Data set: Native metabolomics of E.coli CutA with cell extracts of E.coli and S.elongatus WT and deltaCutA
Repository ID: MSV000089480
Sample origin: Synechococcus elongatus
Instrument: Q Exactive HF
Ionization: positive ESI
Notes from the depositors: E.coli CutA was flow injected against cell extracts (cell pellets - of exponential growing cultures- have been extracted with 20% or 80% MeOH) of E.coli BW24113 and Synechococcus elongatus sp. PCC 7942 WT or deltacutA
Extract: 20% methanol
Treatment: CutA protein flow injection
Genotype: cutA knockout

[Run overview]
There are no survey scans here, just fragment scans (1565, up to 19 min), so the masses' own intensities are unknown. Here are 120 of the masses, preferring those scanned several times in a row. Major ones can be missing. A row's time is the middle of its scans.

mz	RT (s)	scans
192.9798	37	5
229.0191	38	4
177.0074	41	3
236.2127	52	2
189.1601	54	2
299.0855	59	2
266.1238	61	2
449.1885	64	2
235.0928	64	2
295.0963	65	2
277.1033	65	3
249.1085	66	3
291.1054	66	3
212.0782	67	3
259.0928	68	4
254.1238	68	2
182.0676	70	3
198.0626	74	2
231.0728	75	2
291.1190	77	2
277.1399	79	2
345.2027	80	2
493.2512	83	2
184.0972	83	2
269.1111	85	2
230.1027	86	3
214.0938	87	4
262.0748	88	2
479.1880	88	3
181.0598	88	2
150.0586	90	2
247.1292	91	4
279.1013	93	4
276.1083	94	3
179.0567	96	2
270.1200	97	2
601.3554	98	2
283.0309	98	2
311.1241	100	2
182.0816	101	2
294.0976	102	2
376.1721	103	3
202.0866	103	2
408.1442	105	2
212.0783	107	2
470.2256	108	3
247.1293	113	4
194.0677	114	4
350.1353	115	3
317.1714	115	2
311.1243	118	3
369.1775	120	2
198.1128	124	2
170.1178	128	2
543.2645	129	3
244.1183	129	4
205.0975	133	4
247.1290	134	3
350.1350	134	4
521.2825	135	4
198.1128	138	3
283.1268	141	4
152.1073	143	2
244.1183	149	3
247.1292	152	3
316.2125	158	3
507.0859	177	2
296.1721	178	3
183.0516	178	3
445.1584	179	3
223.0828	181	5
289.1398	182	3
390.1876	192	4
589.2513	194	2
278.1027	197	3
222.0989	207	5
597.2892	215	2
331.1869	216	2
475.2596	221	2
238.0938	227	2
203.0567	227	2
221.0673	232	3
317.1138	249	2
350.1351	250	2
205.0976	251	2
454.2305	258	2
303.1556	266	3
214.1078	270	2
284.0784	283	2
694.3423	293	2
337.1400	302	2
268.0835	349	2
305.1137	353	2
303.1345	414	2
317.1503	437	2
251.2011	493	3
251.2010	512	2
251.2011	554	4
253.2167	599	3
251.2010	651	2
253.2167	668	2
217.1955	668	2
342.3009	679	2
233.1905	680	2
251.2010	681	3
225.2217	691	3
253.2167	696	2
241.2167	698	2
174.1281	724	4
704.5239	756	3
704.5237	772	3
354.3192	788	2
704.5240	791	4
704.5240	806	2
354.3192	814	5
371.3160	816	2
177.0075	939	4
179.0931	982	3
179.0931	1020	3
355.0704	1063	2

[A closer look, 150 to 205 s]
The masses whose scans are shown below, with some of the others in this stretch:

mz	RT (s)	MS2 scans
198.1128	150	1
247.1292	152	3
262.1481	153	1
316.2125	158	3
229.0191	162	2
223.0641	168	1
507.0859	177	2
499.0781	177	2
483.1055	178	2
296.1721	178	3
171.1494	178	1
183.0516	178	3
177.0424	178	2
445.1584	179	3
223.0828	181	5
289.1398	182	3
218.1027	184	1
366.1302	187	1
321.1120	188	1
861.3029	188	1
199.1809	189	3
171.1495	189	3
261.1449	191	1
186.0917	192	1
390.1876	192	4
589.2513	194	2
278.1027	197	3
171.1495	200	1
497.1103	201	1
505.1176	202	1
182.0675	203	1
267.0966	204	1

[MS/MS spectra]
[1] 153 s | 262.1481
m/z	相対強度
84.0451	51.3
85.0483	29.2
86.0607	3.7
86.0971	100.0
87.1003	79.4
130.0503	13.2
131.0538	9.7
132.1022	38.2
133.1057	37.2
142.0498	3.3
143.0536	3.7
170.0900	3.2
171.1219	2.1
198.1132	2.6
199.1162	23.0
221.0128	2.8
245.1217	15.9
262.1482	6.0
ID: C11H21N2O5+; most likely C11H20N2O5 as [M+H]+. No structure assigned. What was isolated is the M+1 isotope of that ion. (p = 0.78)

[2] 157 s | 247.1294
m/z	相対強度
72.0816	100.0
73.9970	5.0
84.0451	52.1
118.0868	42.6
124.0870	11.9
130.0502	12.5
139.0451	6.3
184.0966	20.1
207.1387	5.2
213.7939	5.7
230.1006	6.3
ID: [M+H]+ of C10H18N2O5; best candidate, uncertain: gamma-glutamylvaline, CC(C)C(NC(=O)CCC(N)C(=O)O)C(=O)O. (p = 0.70). Likely class: Carboxylic acids and derivatives.
Assigned peaks:
m/z 184.0966 C9H14NO3+
m/z 130.0502 C5H8NO3+
m/z 118.0868 C5H12NO2+
m/z 84.0451 C4H6NO+
m/z 72.0816 C4H10N+
Structure candidates for C10H18N2O5 [M+H]+, most likely first:
gamma-glutamylvaline, CC(C)C(NC(=O)CCC(N)C(=O)O)C(=O)O, p=70%
2-amino-5-[[(1S)-1-carboxybutyl]amino]-5-oxopentanoic acid, CCCC(NC(=O)CCC(N)C(=O)O)C(=O)O, p=4%
not listed, p=26%

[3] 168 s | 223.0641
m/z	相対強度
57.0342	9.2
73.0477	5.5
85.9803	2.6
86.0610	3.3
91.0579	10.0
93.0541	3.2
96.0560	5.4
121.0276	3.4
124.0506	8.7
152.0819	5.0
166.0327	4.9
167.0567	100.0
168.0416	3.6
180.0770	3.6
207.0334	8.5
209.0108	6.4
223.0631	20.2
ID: Small ions: 124.0506 C5H6N3O+, 96.0560 C4H6N3+. No formula scored well. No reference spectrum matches.

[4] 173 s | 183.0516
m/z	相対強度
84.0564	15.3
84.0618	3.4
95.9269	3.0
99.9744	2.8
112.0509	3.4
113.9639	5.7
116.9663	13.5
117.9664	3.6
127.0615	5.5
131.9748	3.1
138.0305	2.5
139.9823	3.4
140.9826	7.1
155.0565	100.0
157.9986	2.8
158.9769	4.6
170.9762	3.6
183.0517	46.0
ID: Best ion formula, uncertain: C6H7N4O3+. The call may need more than this one scan. (p = 0.82).
Assigned peaks:
m/z 183.0517 C6H7N4O3+ (precursor)
m/z 155.0565 C5H7N4O2+
m/z 127.0615 C4H7N4O+
m/z 84.0564 C3H6N3+
Structure candidates for C6H6N4O3 [M+H]+, most likely first:
7-hydroxy-4a,5-dihydro-1H-pteridine-2,4-dione, O=C1NC(=O)C2NC=C(O)N=C2N1, p=5%
1,4a,5,7-tetrahydropyrimido[5,4-d]pyrimidine-2,4,6-trione, O=C1NC(=O)C2NC(=O)NC=C2N1, p=4%
1,5,7,8-tetrahydropteridine-2,4,6-trione, O=C1CNc2[nH]c(=O)[nH]c(=O)c2N1, p=4%
7-hydroxy-1,5,7,8-tetrahydropteridine-2,6-dione, O=C1Nc2cnc(=O)[nH]c2NC1O, p=3%
7-hydroxy-3,5,7,8-tetrahydropteridine-4,6-dione, O=C1Nc2c(nc[nH]c2=O)NC1O, p=3%
not listed, p=81%

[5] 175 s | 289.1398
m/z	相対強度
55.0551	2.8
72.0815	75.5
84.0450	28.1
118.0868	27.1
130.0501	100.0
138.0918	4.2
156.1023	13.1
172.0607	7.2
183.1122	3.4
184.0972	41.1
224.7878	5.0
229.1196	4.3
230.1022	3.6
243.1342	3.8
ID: C12H21N2O6+; most likely C12H20N2O6 as [M+H]+. No structure assigned. (p = 1.00). Likely class: Carboxylic acids and derivatives.
Assigned peaks:
m/z 229.1196 C10H17N2O4+
m/z 184.0972 C9H14NO3+
m/z 172.0607 C7H10NO4+
m/z 156.1023 C8H14NO2+
m/z 138.0918 C8H12NO+
m/z 130.0501 C5H8NO3+
m/z 118.0868 C5H12NO2+
m/z 84.0450 C4H6NO+
m/z 72.0815 C4H10N+
Structure candidates for C12H20N2O6 [M+H]+, most likely first:
CC(=O)NC(CCC(=O)NC(C(=O)O)C(C)C)C(=O)O (in silico), p=22%
not listed, p=78%

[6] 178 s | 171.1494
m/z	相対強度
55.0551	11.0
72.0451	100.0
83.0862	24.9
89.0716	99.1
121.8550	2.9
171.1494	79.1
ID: C9H19N2O+; most likely C9H18N2O as [M+H]+. No structure assigned. (p = 0.91).
Assigned peaks:
m/z 171.1494 C9H19N2O+ (precursor)
m/z 89.0716 C3H9N2O+
m/z 83.0862 C6H11+
m/z 72.0451 C3H6NO+
m/z 55.0551 C4H7+
Structure candidates for C9H18N2O [M+H]+, most likely first:
3-Cyclohexyl-1,1-dimethylurea, CN(C)C(=O)NC1CCCCC1, p=28%
not listed, p=72%

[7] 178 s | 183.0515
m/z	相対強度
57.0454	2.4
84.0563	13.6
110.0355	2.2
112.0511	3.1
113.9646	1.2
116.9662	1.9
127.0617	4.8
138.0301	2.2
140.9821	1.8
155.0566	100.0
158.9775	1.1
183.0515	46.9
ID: C6H7N4O3+; most likely C6H6N4O3 as [M+H]+. No structure assigned. (p = 0.92). Likely class: Pteridines and derivatives.
Assigned peaks:
m/z 183.0515 C6H7N4O3+ (precursor)
m/z 155.0566 C5H7N4O2+
m/z 127.0617 C4H7N4O+
m/z 84.0563 C3H6N3+
Structure candidates for C6H6N4O3 [M+H]+, most likely first:
7-hydroxy-4a,5-dihydro-1H-pteridine-2,4-dione, O=C1NC(=O)C2NC=C(O)N=C2N1, p=7%
1,4a,5,7-tetrahydropyrimido[5,4-d]pyrimidine-2,4,6-trione, O=C1NC(=O)C2NC(=O)NC=C2N1, p=6%
1,5,7,8-tetrahydropteridine-2,4,6-trione, O=C1CNc2[nH]c(=O)[nH]c(=O)c2N1, p=5%
7-hydroxy-1,5,7,8-tetrahydropteridine-2,6-dione, O=C1Nc2cnc(=O)[nH]c2NC1O, p=4%
7-hydroxy-3,5,7,8-tetrahydropteridine-4,6-dione, O=C1Nc2c(nc[nH]c2=O)NC1O, p=4%
not listed, p=74%

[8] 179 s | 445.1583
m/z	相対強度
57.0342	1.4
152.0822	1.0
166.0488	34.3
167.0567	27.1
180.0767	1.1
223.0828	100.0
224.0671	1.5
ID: Best ion formula, uncertain: C18H21N8O6+. (p = 0.57).
Assigned peaks:
m/z 223.0828 C9H11N4O3+
m/z 167.0567 C6H7N4O2+
m/z 166.0488 C6H6N4O2+•

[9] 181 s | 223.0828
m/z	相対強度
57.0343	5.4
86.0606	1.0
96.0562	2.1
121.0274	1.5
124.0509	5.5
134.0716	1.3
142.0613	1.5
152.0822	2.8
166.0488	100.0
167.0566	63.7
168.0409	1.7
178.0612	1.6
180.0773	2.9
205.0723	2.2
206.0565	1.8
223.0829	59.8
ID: Composition C9H11N4O3+; not identified further. (p = 1.00). Likely class: Pteridines and derivatives.
Assigned peaks:
m/z 223.0829 C9H11N4O3+ (precursor)
m/z 167.0566 C6H7N4O2+
m/z 166.0488 C6H6N4O2+•
m/z 124.0509 C5H6N3O+
m/z 57.0343 C3H5O+

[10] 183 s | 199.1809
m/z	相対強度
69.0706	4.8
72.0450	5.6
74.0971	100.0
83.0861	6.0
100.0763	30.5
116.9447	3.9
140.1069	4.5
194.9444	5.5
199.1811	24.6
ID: C11H23N2O+; most likely C11H22N2O as [M+H]+. No structure assigned. (p = 0.96). Likely class: Organic carbonic acids and derivatives.
Assigned peaks:
m/z 199.1811 C11H23N2O+ (precursor)
m/z 140.1069 C8H14NO+
m/z 100.0763 C5H10NO+
m/z 83.0861 C6H11+
m/z 74.0971 C4H12N+
m/z 72.0450 C3H6NO+
m/z 69.0706 C5H9+
Structure candidates for C11H22N2O [M+H]+, most likely first:
3-cyclohexyl-1,1-diethylurea, CCN(CC)C(=O)NC1CCCCC1, p=20%
not listed, p=80%

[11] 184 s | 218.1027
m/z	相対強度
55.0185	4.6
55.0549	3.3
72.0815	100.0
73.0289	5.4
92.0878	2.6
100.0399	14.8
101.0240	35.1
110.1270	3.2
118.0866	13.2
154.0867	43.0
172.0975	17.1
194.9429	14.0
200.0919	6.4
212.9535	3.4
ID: [M+H]+ of C9H15NO5, probably 2-(3-carboxypropanoylamino)-3-methylbutanoic acid, CC(C)C(NC(=O)CCC(=O)O)C(=O)O. (p = 0.73). Likely class: Carboxylic acids and derivatives.
Assigned peaks:
m/z 200.0919 C9H14NO4+
m/z 172.0975 C8H14NO3+
m/z 154.0867 C8H12NO2+
m/z 118.0866 C5H12NO2+
m/z 101.0240 C4H5O3+
m/z 100.0399 C4H6NO2+
m/z 73.0289 C3H5O2+
m/z 72.0815 C4H10N+ valine immonium
m/z 55.0185 C3H3O+
Structure candidates for C9H15NO5 [M+H]+, most likely first:
2-(3-carboxypropanoylamino)-3-methylbutanoic acid, CC(C)C(NC(=O)CCC(=O)O)C(=O)O, p=73%
not listed, p=27%

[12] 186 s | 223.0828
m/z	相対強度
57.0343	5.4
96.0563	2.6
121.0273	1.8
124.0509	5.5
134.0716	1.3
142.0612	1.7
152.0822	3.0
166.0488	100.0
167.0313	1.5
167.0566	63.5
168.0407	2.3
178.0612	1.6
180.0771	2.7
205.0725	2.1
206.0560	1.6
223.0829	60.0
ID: Composition C9H11N4O3+; not identified further. (p = 1.00). Likely class: Pteridines and derivatives.
Assigned peaks:
m/z 223.0829 C9H11N4O3+ (precursor)
m/z 167.0566 C6H7N4O2+
m/z 166.0488 C6H6N4O2+•
m/z 124.0509 C5H6N3O+
m/z 57.0343 C3H5O+

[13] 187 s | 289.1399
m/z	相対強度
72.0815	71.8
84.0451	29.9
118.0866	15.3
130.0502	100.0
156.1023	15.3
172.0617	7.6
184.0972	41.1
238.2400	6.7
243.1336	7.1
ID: C12H21N2O6+; most likely C12H20N2O6 as [M+H]+. No structure assigned. (p = 1.00). Likely class: Carboxylic acids and derivatives.
Assigned peaks:
m/z 243.1336 C11H19N2O4+
m/z 184.0972 C9H14NO3+
m/z 172.0617 C7H10NO4+
m/z 156.1023 C8H14NO2+
m/z 130.0502 C5H8NO3+
m/z 118.0866 C5H12NO2+
m/z 84.0451 C4H6NO+
m/z 72.0815 C4H10N+
Structure candidates for C12H20N2O6 [M+H]+, most likely first:
CC(=O)NC(CCC(=O)NC(C(=O)O)C(C)C)C(=O)O (in silico), p=22%
not listed, p=78%

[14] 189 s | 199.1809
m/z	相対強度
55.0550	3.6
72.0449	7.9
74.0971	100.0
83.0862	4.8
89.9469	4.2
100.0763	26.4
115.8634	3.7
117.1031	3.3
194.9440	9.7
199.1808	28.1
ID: C11H23N2O+; most likely C11H22N2O as [M+H]+. No structure assigned. (p = 0.95). Likely class: Organic carbonic acids and derivatives.
Assigned peaks:
m/z 199.1808 C11H23N2O+ (precursor)
m/z 100.0763 C5H10NO+
m/z 83.0862 C6H11+
m/z 74.0971 C4H12N+
m/z 72.0449 C3H6NO+
Structure candidates for C11H22N2O [M+H]+, most likely first:
3-cyclohexyl-1,1-diethylurea, CCN(CC)C(=O)NC1CCCCC1, p=20%
not listed, p=80%

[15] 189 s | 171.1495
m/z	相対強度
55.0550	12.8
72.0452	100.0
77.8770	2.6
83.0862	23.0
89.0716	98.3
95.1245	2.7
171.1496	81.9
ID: C9H19N2O+; most likely C9H18N2O as [M+H]+. No structure assigned. (p = 0.90).
Assigned peaks:
m/z 171.1496 C9H19N2O+ (precursor)
m/z 89.0716 C3H9N2O+
m/z 83.0862 C6H11+
m/z 72.0452 C3H6NO+
m/z 55.0550 C4H7+
Structure candidates for C9H18N2O [M+H]+, most likely first:
3-Cyclohexyl-1,1-dimethylurea, CN(C)C(=O)NC1CCCCC1, p=28%
not listed, p=72%

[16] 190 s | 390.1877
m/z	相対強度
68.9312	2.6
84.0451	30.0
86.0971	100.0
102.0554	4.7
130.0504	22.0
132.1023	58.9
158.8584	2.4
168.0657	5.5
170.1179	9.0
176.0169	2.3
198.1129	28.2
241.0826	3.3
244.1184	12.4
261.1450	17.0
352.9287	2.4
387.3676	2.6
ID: C16H28N3O8+; most likely C16H27N3O8 as [M+H]+. No structure assigned. (p = 1.00). Likely class: Carboxylic acids and derivatives.
Assigned peaks:
m/z 261.1450 C11H21N2O5+
m/z 244.1184 C11H18NO5+
m/z 198.1129 C10H16NO3+
m/z 170.1179 C9H16NO2+
m/z 168.0657 C8H10NO3+
m/z 132.1023 C6H14NO2+
m/z 130.0504 C5H8NO3+
m/z 102.0554 C4H8NO2+
m/z 86.0971 C5H12N+
m/z 84.0451 C4H6NO+
Structure candidates for C16H27N3O8 [M+H]+, most likely first:
CC(C)CC(NC(=O)CCC(NC(=O)CCC(N)C(=O)O)C(=O)O)C(=O)O (in silico), p=19%
not listed, p=81%

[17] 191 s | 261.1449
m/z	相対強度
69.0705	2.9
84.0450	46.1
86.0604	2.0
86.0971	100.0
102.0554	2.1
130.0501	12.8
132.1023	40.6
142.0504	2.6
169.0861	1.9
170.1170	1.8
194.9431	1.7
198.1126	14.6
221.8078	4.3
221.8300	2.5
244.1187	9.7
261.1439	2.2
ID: C11H20N2O5, seen as [M+H]+. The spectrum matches gamma-Glutamylleucine, CC(C)CC(NC(=O)CCC(N)C(=O)O)C(=O)O (MSI level 2). Stereochemistry is not determined.
Assigned peaks:
m/z 261.1439 C11H21N2O5+ (precursor)
m/z 244.1187 C11H18NO5+
m/z 198.1126 C10H16NO3+
m/z 170.1170 C9H16NO2+
m/z 169.0861 C9H13O3+
m/z 142.0504 C6H8NO3+
m/z 132.1023 C6H14NO2+
m/z 130.0501 C5H8NO3+
m/z 102.0554 C4H8NO2+
m/z 86.0971 C5H12N+
m/z 86.0604 C4H8NO+
m/z 84.0450 C4H6NO+

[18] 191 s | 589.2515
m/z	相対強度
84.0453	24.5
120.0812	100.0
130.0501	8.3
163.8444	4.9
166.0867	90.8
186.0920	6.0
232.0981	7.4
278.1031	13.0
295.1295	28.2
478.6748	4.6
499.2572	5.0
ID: Composition C28H37N4O10+; not identified further. (p = 1.00). Likely class: Carboxylic acids and derivatives.
Assigned peaks:
m/z 499.2572 C26H35N4O6+
m/z 295.1295 C14H19N2O5+
m/z 278.1031 C14H16NO5+
m/z 232.0981 C13H14NO3+
m/z 186.0920 C12H12NO+
m/z 166.0867 C9H12NO2+
m/z 130.0501 C5H8NO3+
m/z 120.0812 C8H10N+
m/z 84.0453 C4H6NO+

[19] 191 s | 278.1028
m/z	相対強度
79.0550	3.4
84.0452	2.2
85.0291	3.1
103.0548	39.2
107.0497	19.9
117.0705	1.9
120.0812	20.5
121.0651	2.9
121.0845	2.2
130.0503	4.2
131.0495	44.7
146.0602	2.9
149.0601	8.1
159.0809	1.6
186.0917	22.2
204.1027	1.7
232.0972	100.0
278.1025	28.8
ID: C14H16NO5+; most likely C14H15NO5 as [M+H]+. No structure assigned. (p = 0.86). Likely class: Carboxylic acids and derivatives.
Assigned peaks:
m/z 278.1025 C14H16NO5+ (precursor)
m/z 232.0972 C13H14NO3+
m/z 186.0917 C12H12NO+
m/z 149.0601 C9H9O2+
m/z 131.0495 C9H7O+
m/z 130.0503 C5H8NO3+
m/z 120.0812 C8H10N+
m/z 107.0497 C7H7O+
m/z 103.0548 C8H7+
Structure candidates, most likely first:
O=C(O)C1CCC(=O)N1C(Cc1ccccc1)C(=O)O as [M+H]+ (in silico), p=17%
2-[[(1R)-1-carboxy-2-phenylethyl]amino]pentanedioic acid, O=C(O)CCC(NC(Cc1ccccc1)C(=O)O)C(=O)O as [M+H-H2O]+, p=7%
O=C(O)C1CC(=O)N(C(Cc2ccccc2)C(=O)O)C1 as [M+H]+, p=5%
CC(=CC(=O)O)C(=O)NC(Cc1ccccc1)C(=O)O as [M+H]+, p=4%
not listed, p=67%

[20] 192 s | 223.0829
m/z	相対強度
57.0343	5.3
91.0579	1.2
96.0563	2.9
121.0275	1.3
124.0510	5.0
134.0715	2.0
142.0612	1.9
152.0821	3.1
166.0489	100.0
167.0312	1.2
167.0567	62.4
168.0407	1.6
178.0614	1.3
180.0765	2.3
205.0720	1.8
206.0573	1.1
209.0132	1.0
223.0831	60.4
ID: C9H11N4O3+; most likely C9H10N4O3 as [M+H]+. No structure assigned. (p = 1.00). Likely class: Pteridines and derivatives.
Assigned peaks:
m/z 223.0831 C9H11N4O3+ (precursor)
m/z 167.0567 C6H7N4O2+
m/z 166.0489 C6H6N4O2+•
m/z 124.0510 C5H6N3O+
m/z 57.0343 C3H5O+
Structure candidates for C9H10N4O3 [M+H]+, most likely first:
CCC(=O)C1=NC2C(O)=NC(O)=NC2=NC1 (in silico), p=14%
not listed, p=86%

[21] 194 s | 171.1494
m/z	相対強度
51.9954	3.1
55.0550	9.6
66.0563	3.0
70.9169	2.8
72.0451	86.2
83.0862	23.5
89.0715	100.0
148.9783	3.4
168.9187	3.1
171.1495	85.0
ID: C9H19N2O+; most likely C9H18N2O as [M+H]+. No structure assigned. (p = 0.90).
Assigned peaks:
m/z 171.1495 C9H19N2O+ (precursor)
m/z 89.0715 C3H9N2O+
m/z 83.0862 C6H11+
m/z 72.0451 C3H6NO+
m/z 55.0550 C4H7+
Structure candidates for C9H18N2O [M+H]+, most likely first:
3-Cyclohexyl-1,1-dimethylurea, CN(C)C(=O)NC1CCCCC1, p=28%
not listed, p=72%

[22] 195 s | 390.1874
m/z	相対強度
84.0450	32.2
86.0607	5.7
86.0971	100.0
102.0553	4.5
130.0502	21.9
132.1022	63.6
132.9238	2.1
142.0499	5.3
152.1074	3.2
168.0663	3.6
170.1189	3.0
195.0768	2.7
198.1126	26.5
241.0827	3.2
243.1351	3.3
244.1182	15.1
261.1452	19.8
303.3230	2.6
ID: C16H28N3O8+; most likely C16H27N3O8 as [M+H]+. No structure assigned. (p = 1.00). Likely class: Carboxylic acids and derivatives.
Assigned peaks:
m/z 261.1452 C11H21N2O5+
m/z 244.1182 C11H18NO5+
m/z 198.1126 C10H16NO3+
m/z 142.0499 C6H8NO3+
m/z 132.1022 C6H14NO2+
m/z 130.0502 C5H8NO3+
m/z 102.0553 C4H8NO2+
m/z 86.0971 C5H12N+
m/z 86.0607 C4H8NO+
m/z 84.0450 C4H6NO+
Structure candidates for C16H27N3O8 [M+H]+, most likely first:
CC(C)CC(NC(=O)CCC(NC(=O)CCC(N)C(=O)O)C(=O)O)C(=O)O (in silico), p=19%
not listed, p=81%

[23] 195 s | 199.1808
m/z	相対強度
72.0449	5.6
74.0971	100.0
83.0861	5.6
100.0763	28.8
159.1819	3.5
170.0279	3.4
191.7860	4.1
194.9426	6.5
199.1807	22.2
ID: C11H23N2O+; most likely C11H22N2O as [M+H]+. No structure assigned. (p = 0.95).
Assigned peaks:
m/z 199.1807 C11H23N2O+ (precursor)
m/z 100.0763 C5H10NO+
m/z 83.0861 C6H11+
m/z 74.0971 C4H12N+
m/z 72.0449 C3H6NO+
Structure candidates for C11H22N2O [M+H]+, most likely first:
3-cyclohexyl-1,1-diethylurea, CCN(CC)C(=O)NC1CCCCC1, p=20%
not listed, p=80%

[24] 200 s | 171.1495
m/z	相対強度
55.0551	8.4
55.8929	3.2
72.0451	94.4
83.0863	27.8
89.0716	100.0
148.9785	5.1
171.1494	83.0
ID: C9H19N2O+; most likely C9H18N2O as [M+H]+. No structure assigned. (p = 0.91).
Assigned peaks:
m/z 171.1494 C9H19N2O+ (precursor)
m/z 89.0716 C3H9N2O+
m/z 83.0863 C6H11+
m/z 72.0451 C3H6NO+
m/z 55.0551 C4H7+
Structure candidates for C9H18N2O [M+H]+, most likely first:
3-Cyclohexyl-1,1-dimethylurea, CN(C)C(=O)NC1CCCCC1, p=28%
not listed, p=72%

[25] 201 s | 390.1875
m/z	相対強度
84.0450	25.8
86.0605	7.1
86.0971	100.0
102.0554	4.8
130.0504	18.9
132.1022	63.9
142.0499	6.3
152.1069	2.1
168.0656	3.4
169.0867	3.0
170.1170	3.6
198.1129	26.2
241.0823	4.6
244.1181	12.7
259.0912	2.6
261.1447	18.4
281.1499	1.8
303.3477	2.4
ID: C16H28N3O8+; most likely C16H27N3O8 as [M+H]+. No structure assigned. (p = 1.00). Likely class: Carboxylic acids and derivatives.
Assigned peaks:
m/z 261.1447 C11H21N2O5+
m/z 244.1181 C11H18NO5+
m/z 241.0823 C10H13N2O5+
m/z 198.1129 C10H16NO3+
m/z 142.0499 C6H8NO3+
m/z 132.1022 C6H14NO2+
m/z 130.0504 C5H8NO3+
m/z 102.0554 C4H8NO2+
m/z 86.0971 C5H12N+
m/z 86.0605 C4H8NO+
m/z 84.0450 C4H6NO+
Structure candidates for C16H27N3O8 [M+H]+, most likely first:
CC(C)CC(NC(=O)CCC(NC(=O)CCC(N)C(=O)O)C(=O)O)C(=O)O (in silico), p=19%
not listed, p=81%

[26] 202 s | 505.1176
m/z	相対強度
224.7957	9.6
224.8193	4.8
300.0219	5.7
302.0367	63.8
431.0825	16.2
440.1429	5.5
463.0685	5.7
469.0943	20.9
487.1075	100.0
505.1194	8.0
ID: Mass differences fit H2O to 487.1075. No formula scored well. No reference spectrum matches.

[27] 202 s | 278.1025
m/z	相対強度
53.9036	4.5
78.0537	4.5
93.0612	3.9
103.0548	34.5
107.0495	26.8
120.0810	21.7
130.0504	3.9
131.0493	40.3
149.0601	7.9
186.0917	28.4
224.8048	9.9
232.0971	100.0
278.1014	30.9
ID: C14H16NO5+; most likely C14H15NO5 as [M+H]+. No structure assigned. (p = 0.85). Likely class: Carboxylic acids and derivatives.
Assigned peaks:
m/z 278.1014 C14H16NO5+ (precursor)
m/z 232.0971 C13H14NO3+
m/z 186.0917 C12H12NO+
m/z 149.0601 C9H9O2+
m/z 131.0493 C9H7O+
m/z 120.0810 C8H10N+
m/z 107.0495 C7H7O+
m/z 103.0548 C8H7+
Structure candidates, most likely first:
O=C(O)C1CCC(=O)N1C(Cc1ccccc1)C(=O)O as [M+H]+ (in silico), p=17%
2-[[(1R)-1-carboxy-2-phenylethyl]amino]pentanedioic acid, O=C(O)CCC(NC(Cc1ccccc1)C(=O)O)C(=O)O as [M+H-H2O]+, p=7%
O=C(O)C1CC(=O)N(C(Cc2ccccc2)C(=O)O)C1 as [M+H]+, p=5%
CC(=CC(=O)O)C(=O)NC(Cc1ccccc1)C(=O)O as [M+H]+, p=4%
not listed, p=67%

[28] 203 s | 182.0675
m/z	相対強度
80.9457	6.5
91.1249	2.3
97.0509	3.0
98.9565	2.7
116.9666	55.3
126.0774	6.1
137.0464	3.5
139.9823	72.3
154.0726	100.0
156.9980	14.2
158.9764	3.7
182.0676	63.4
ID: Best ion formula, uncertain: C6H8N5O2+.

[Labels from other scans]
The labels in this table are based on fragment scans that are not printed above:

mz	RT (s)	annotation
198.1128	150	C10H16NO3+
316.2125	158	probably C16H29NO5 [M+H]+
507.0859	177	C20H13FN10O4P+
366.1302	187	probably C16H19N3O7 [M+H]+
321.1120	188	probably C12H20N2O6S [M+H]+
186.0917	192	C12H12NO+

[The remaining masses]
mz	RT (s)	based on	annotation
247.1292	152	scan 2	tentatively gamma-glutamylvaline, C10H18N2O5 [M+H]+
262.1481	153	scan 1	perhaps an isotope peak of C11H21N2O5+
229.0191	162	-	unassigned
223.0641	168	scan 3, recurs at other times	unassigned (perhaps background, or a peak's tail)
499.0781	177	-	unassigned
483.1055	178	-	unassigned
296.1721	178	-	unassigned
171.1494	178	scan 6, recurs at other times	probably C9H18N2O [M+H]+ (perhaps background, or a peak's tail)
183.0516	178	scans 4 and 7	probably C6H6N4O3 [M+H]+
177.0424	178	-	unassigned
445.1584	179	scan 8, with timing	probably [2M+H]+ of the molecule that gives 223.0828 (C9H10N4O3)
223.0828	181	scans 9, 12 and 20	probably C9H10N4O3 [M+H]+
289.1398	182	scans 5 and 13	probably C12H20N2O6 [M+H]+
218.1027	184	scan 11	likely 2-(3-carboxypropanoylamino)-3-methylbutanoic acid, C9H15NO5 [M+H]+
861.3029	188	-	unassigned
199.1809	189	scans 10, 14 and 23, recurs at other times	probably C11H22N2O [M+H]+ (perhaps background, or a peak's tail)
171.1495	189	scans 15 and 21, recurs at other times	probably C9H18N2O [M+H]+ (perhaps background, or a peak's tail)
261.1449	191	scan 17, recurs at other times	putatively gamma-Glutamylleucine or an isomer, C11H20N2O5 [M+H]+ (perhaps background, or a peak's tail)
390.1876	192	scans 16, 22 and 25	probably C16H27N3O8 [M+H]+
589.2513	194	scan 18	C28H37N4O10+
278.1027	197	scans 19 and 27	probably C14H15NO5 [M+H]+
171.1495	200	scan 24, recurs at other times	probably C9H18N2O [M+H]+ (perhaps background, or a peak's tail)
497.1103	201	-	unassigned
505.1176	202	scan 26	unassigned
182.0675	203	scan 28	tentatively C6H8N5O2+
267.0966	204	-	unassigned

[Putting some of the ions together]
- At 181 s, 2 masses probably come from one molecule, C9H10N4O3: 223.0828 [M+H]+ and 445.1584 [2M+H]+.